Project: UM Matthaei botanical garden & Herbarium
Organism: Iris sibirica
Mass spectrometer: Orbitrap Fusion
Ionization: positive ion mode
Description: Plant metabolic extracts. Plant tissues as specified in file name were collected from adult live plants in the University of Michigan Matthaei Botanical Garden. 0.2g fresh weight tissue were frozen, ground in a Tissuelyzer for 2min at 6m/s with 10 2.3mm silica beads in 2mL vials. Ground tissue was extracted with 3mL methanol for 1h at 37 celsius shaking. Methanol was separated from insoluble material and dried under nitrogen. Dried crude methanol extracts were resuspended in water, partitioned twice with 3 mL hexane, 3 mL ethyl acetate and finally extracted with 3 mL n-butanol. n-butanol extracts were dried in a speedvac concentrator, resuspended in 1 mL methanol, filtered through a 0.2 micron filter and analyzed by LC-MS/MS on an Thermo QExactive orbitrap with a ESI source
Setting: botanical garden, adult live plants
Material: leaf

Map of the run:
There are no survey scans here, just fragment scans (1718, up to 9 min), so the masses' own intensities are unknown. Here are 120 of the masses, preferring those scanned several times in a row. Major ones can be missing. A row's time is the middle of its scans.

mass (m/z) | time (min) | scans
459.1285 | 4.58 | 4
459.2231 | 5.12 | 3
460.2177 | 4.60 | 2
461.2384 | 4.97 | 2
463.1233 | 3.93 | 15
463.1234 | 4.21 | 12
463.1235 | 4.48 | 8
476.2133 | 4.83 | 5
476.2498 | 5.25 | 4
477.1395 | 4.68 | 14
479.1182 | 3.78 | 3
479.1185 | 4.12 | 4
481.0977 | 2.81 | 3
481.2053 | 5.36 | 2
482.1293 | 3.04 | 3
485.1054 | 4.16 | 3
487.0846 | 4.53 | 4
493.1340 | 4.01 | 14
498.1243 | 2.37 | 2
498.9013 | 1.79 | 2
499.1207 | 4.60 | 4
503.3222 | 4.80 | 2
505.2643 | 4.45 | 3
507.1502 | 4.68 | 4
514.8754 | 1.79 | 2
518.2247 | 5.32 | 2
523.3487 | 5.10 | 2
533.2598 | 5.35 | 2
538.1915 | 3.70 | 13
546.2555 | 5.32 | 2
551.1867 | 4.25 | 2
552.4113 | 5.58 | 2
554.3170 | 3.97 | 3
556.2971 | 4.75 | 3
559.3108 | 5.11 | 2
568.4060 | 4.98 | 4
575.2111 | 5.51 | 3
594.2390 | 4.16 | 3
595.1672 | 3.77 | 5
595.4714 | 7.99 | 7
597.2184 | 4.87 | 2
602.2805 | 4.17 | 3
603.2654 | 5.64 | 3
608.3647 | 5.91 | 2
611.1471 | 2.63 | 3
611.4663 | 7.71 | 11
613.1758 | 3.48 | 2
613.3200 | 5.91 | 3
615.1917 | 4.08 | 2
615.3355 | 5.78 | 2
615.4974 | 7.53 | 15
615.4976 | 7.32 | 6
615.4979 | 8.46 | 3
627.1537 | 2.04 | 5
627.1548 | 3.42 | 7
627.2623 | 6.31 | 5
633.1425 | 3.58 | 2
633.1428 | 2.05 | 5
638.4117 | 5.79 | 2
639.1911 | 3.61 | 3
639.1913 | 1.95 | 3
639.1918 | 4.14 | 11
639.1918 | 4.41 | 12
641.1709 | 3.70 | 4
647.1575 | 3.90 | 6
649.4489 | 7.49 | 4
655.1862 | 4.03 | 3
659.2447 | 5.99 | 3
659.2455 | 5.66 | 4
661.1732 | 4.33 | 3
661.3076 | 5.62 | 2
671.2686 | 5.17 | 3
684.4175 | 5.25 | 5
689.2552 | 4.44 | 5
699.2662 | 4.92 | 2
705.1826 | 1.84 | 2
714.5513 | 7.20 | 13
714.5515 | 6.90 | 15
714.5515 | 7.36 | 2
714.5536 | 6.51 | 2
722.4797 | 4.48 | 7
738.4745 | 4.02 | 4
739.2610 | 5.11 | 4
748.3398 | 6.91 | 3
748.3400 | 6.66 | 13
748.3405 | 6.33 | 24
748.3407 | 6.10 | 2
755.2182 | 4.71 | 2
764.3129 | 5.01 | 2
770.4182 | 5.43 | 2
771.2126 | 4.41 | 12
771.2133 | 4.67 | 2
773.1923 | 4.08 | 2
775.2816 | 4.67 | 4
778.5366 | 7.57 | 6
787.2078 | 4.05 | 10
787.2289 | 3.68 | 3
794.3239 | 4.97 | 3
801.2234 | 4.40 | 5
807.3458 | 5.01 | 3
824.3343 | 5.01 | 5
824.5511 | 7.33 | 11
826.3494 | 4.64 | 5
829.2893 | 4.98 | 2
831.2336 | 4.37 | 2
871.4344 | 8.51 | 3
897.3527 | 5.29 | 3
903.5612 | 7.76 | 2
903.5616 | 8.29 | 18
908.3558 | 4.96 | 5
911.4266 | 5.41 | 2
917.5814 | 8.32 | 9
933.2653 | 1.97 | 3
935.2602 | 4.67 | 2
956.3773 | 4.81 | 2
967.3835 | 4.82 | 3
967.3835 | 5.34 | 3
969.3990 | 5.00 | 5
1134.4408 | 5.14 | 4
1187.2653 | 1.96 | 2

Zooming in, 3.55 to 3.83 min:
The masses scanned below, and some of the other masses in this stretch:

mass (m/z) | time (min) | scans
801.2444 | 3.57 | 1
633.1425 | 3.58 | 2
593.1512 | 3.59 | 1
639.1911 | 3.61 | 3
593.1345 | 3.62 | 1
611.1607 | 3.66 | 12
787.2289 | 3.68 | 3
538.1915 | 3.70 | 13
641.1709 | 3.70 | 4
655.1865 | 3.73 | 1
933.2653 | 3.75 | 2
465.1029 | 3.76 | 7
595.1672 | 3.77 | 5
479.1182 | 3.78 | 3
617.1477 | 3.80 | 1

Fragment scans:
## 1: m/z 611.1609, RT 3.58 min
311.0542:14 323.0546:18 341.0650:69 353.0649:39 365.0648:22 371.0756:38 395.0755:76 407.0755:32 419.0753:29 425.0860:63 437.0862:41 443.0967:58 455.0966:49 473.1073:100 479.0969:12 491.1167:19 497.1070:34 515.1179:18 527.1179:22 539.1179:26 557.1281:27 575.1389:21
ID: Precursor loses 2 H2O to 575.1389, 3 H2O to 557.1281. The ion is C27H31O16+. Confidence 1.00.

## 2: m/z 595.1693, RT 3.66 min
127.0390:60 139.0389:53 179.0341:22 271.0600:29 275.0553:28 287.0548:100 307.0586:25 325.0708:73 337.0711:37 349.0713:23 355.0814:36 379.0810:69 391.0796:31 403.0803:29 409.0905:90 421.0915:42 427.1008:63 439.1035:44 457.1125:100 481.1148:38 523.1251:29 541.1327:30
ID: Low-mass fragments fit 139.0389 C7H7O3+, 127.0390 C6H7O3+. Formula: undetermined. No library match.

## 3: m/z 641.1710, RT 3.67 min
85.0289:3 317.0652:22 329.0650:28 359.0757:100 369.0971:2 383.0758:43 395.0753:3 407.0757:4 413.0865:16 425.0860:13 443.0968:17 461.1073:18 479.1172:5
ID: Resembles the [M+H]+ spectrum of Anomaloflavone (COc1ccc(-c2cc(=O)c3c(O)c(C4OC(CO)C(O)C(OC5OC(CO)C(O)C(O)C5O)C4O)c(O)cc3o2)cc1, m/z 609.1814); the precursor differs by +O2. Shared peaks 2, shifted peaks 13. So [M+H]+ of C28H32O17. Reads as two more oxygens. The link is tentative.

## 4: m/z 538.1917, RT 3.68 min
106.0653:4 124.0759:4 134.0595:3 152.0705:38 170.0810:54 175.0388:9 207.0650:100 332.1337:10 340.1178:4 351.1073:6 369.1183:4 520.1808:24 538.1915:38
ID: The ion is C25H32NO12+. Confidence 0.99.

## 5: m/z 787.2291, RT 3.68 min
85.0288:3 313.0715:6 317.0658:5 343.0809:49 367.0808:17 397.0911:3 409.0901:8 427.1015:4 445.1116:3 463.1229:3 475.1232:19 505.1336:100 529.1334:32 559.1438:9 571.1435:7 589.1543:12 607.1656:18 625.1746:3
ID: Ion C34H43O21+, likely [M+H]+ of C34H42O21; structure open. Confidence 0.99. Likely class: Flavonoids.

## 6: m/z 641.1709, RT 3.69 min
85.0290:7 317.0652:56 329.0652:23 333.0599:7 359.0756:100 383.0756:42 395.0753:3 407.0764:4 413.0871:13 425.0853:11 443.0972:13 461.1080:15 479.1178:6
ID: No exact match. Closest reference: Anomaloflavone, COc1ccc(-c2cc(=O)c3c(O)c(C4OC(CO)C(O)C(OC5OC(CO)C(O)C(O)C5O)C4O)c(O)cc3o2)cc1 ([M+H]+ 609.1814), shifted by +31.9898 (+O2). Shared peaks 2, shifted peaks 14. So [M+H]+ of C28H32O17. Probably two more oxygens; the site is not known. Treat the relationship as a lead only.

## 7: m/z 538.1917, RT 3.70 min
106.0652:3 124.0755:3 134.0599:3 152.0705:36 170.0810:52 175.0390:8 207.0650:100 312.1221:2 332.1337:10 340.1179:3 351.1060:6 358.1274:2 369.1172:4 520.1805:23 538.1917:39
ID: The ion is C25H32NO12+. Confidence 0.99.

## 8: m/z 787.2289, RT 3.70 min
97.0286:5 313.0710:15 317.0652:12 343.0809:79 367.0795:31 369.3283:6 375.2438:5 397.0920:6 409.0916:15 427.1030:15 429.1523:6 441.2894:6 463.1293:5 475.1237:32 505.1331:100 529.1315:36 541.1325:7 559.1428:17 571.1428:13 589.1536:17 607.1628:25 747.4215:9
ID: Ion C34H43O21+, likely [M+H]+ of C34H42O21; structure open. Confidence 0.98. Likely class: Flavonoids.

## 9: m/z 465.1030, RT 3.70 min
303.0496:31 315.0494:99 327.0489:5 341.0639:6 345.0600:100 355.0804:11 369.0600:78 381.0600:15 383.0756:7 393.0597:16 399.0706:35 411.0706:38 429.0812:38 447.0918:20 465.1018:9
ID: The ion is C21H21O12+. Confidence 1.00.

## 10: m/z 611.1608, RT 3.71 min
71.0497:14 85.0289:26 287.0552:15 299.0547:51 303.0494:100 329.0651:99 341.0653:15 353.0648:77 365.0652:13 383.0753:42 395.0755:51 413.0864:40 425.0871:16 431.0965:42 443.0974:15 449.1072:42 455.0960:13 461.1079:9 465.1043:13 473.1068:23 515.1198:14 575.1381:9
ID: The ion is C27H31O16+. Confidence 1.00.

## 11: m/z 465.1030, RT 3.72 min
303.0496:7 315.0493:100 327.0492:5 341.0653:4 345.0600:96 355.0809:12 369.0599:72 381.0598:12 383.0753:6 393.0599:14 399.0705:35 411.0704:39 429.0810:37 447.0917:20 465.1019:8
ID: The ion is C21H21O12+. Confidence 1.00.

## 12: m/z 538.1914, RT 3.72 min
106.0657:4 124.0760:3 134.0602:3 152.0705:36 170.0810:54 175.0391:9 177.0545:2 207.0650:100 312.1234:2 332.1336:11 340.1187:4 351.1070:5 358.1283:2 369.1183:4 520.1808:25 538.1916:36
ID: The ion is C25H32NO12+. Confidence 0.99.

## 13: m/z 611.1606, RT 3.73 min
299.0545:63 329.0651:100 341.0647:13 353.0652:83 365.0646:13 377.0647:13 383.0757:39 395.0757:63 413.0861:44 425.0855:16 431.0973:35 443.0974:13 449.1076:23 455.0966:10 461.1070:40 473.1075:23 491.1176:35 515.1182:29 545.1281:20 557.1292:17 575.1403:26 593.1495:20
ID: Precursor loses H2O to 593.1495, 2 H2O to 575.1403, C6H10O5 to 449.1076, C6H12O6 to 431.0973. The ion is C27H31O16+. Confidence 1.00.

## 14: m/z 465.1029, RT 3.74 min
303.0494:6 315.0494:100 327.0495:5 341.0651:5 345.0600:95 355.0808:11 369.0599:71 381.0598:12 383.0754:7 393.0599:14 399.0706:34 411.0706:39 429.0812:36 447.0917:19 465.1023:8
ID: The ion is C21H21O12+. Confidence 1.00.

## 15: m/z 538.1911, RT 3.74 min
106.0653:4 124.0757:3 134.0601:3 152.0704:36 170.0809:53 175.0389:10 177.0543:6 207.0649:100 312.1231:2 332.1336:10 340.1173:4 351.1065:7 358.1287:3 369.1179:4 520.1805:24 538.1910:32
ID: Ion C25H32NO12+, likely [M+H]+ of C25H31NO12; structure open. Confidence 0.99.
Possible structures for C25H31NO12 [M+H]+ (probability):
- COc1cc(C=CC(=O)OCC2OC(OCc3cnc(C)c(O)c3CO)C(O)C(O)C2O)cc(OC)c1O (in silico): 19%
- none of these: 81%

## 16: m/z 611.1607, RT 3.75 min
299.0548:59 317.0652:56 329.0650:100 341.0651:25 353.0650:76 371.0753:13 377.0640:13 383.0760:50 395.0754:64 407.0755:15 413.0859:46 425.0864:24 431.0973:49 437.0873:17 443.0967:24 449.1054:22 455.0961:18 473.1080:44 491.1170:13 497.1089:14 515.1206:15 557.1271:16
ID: The ion is C27H31O16+. Confidence 1.00.

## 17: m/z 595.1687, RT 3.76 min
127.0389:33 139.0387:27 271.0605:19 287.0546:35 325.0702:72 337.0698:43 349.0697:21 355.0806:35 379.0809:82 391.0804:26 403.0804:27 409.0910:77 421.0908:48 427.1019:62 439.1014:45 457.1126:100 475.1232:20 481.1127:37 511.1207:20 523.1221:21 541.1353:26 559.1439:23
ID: Low-mass fragments fit 139.0387 C7H7O3+, 127.0389 C6H7O3+. Candidate ion formulas, none certain: C31H28N2NaO9+, score 0.23. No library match.

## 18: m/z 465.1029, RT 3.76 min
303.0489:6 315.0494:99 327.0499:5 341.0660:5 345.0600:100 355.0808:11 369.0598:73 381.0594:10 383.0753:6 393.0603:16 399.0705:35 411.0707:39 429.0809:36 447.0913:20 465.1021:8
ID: The ion is C21H21O12+. Confidence 1.00.

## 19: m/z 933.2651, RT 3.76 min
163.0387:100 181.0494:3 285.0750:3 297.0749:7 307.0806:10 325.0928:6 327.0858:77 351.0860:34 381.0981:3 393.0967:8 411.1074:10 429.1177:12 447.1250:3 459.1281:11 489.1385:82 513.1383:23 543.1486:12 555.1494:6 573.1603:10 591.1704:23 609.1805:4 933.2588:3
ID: The ion is C43H49O23+. Confidence 0.98.

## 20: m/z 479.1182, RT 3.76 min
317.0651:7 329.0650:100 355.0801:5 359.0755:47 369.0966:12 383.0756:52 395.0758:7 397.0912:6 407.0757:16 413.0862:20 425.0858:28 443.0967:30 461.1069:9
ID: The ion is C22H23O12+. Confidence 1.00.

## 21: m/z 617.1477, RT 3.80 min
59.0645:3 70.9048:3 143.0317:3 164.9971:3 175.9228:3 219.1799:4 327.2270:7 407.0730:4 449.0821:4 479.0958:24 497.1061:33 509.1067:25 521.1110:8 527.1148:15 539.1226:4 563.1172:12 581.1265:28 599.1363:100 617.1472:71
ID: Precursor loses H2O to 599.1363, 2 H2O to 581.1265, 3 H2O to 563.1172. [M+Na]+ of C27H30O15, probably Vicenin 2, O=c1cc(-c2ccc(O)cc2)oc2c(C3OC(CO)C(O)C(O)C3O)c(O)c(C3OC(CO)C(O)C(O)C3O)c(O)c12. Confidence 0.82.
Possible structures for C27H30O15 [M+Na]+ (probability):
- Vicenin 2, O=c1cc(-c2ccc(O)cc2)oc2c(C3OC(CO)C(O)C(O)C3O)c(O)c(C3OC(CO)C(O)C(O)C3O)c(O)c12: 82%
- O=c1c(-c2ccc(O)cc2)coc2c(C3OC(CO)C(O)C(O)C3O)c(O)c(C3OC(CO)C(O)C(O)C3O)c(O)c12: 4%
- none of these: 14%

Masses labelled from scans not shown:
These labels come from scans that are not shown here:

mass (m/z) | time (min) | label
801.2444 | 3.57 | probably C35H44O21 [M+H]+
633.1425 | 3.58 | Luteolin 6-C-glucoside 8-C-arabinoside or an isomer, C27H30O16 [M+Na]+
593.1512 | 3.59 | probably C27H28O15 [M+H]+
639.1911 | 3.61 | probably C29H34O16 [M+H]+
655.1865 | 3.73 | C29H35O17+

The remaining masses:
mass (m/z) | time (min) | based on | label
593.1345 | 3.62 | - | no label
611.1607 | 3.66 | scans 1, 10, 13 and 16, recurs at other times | C27H31O16+ (perhaps background, or a peak's tail)
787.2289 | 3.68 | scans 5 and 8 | probably C34H42O21 [M+H]+
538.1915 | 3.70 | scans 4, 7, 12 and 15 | probably C25H31NO12 [M+H]+
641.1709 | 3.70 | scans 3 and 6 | probably C28H32O17 [M+H]+
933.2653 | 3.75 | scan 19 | C43H49O23+
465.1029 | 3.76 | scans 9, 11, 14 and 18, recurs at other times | C21H21O12+ (perhaps background, or a peak's tail)
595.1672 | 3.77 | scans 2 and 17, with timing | probably [M+H]+ of the molecule that gives 617.1477 (likely Vicenin 2)
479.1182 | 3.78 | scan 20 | C22H23O12+
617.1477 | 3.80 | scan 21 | likely Vicenin 2, C27H30O15 [M+Na]+

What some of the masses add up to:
- At 3.80 min, 2 masses probably come from one molecule, likely Vicenin 2 (C27H30O15): 617.1477 [M+Na]+ and 595.1672 [M+H]+.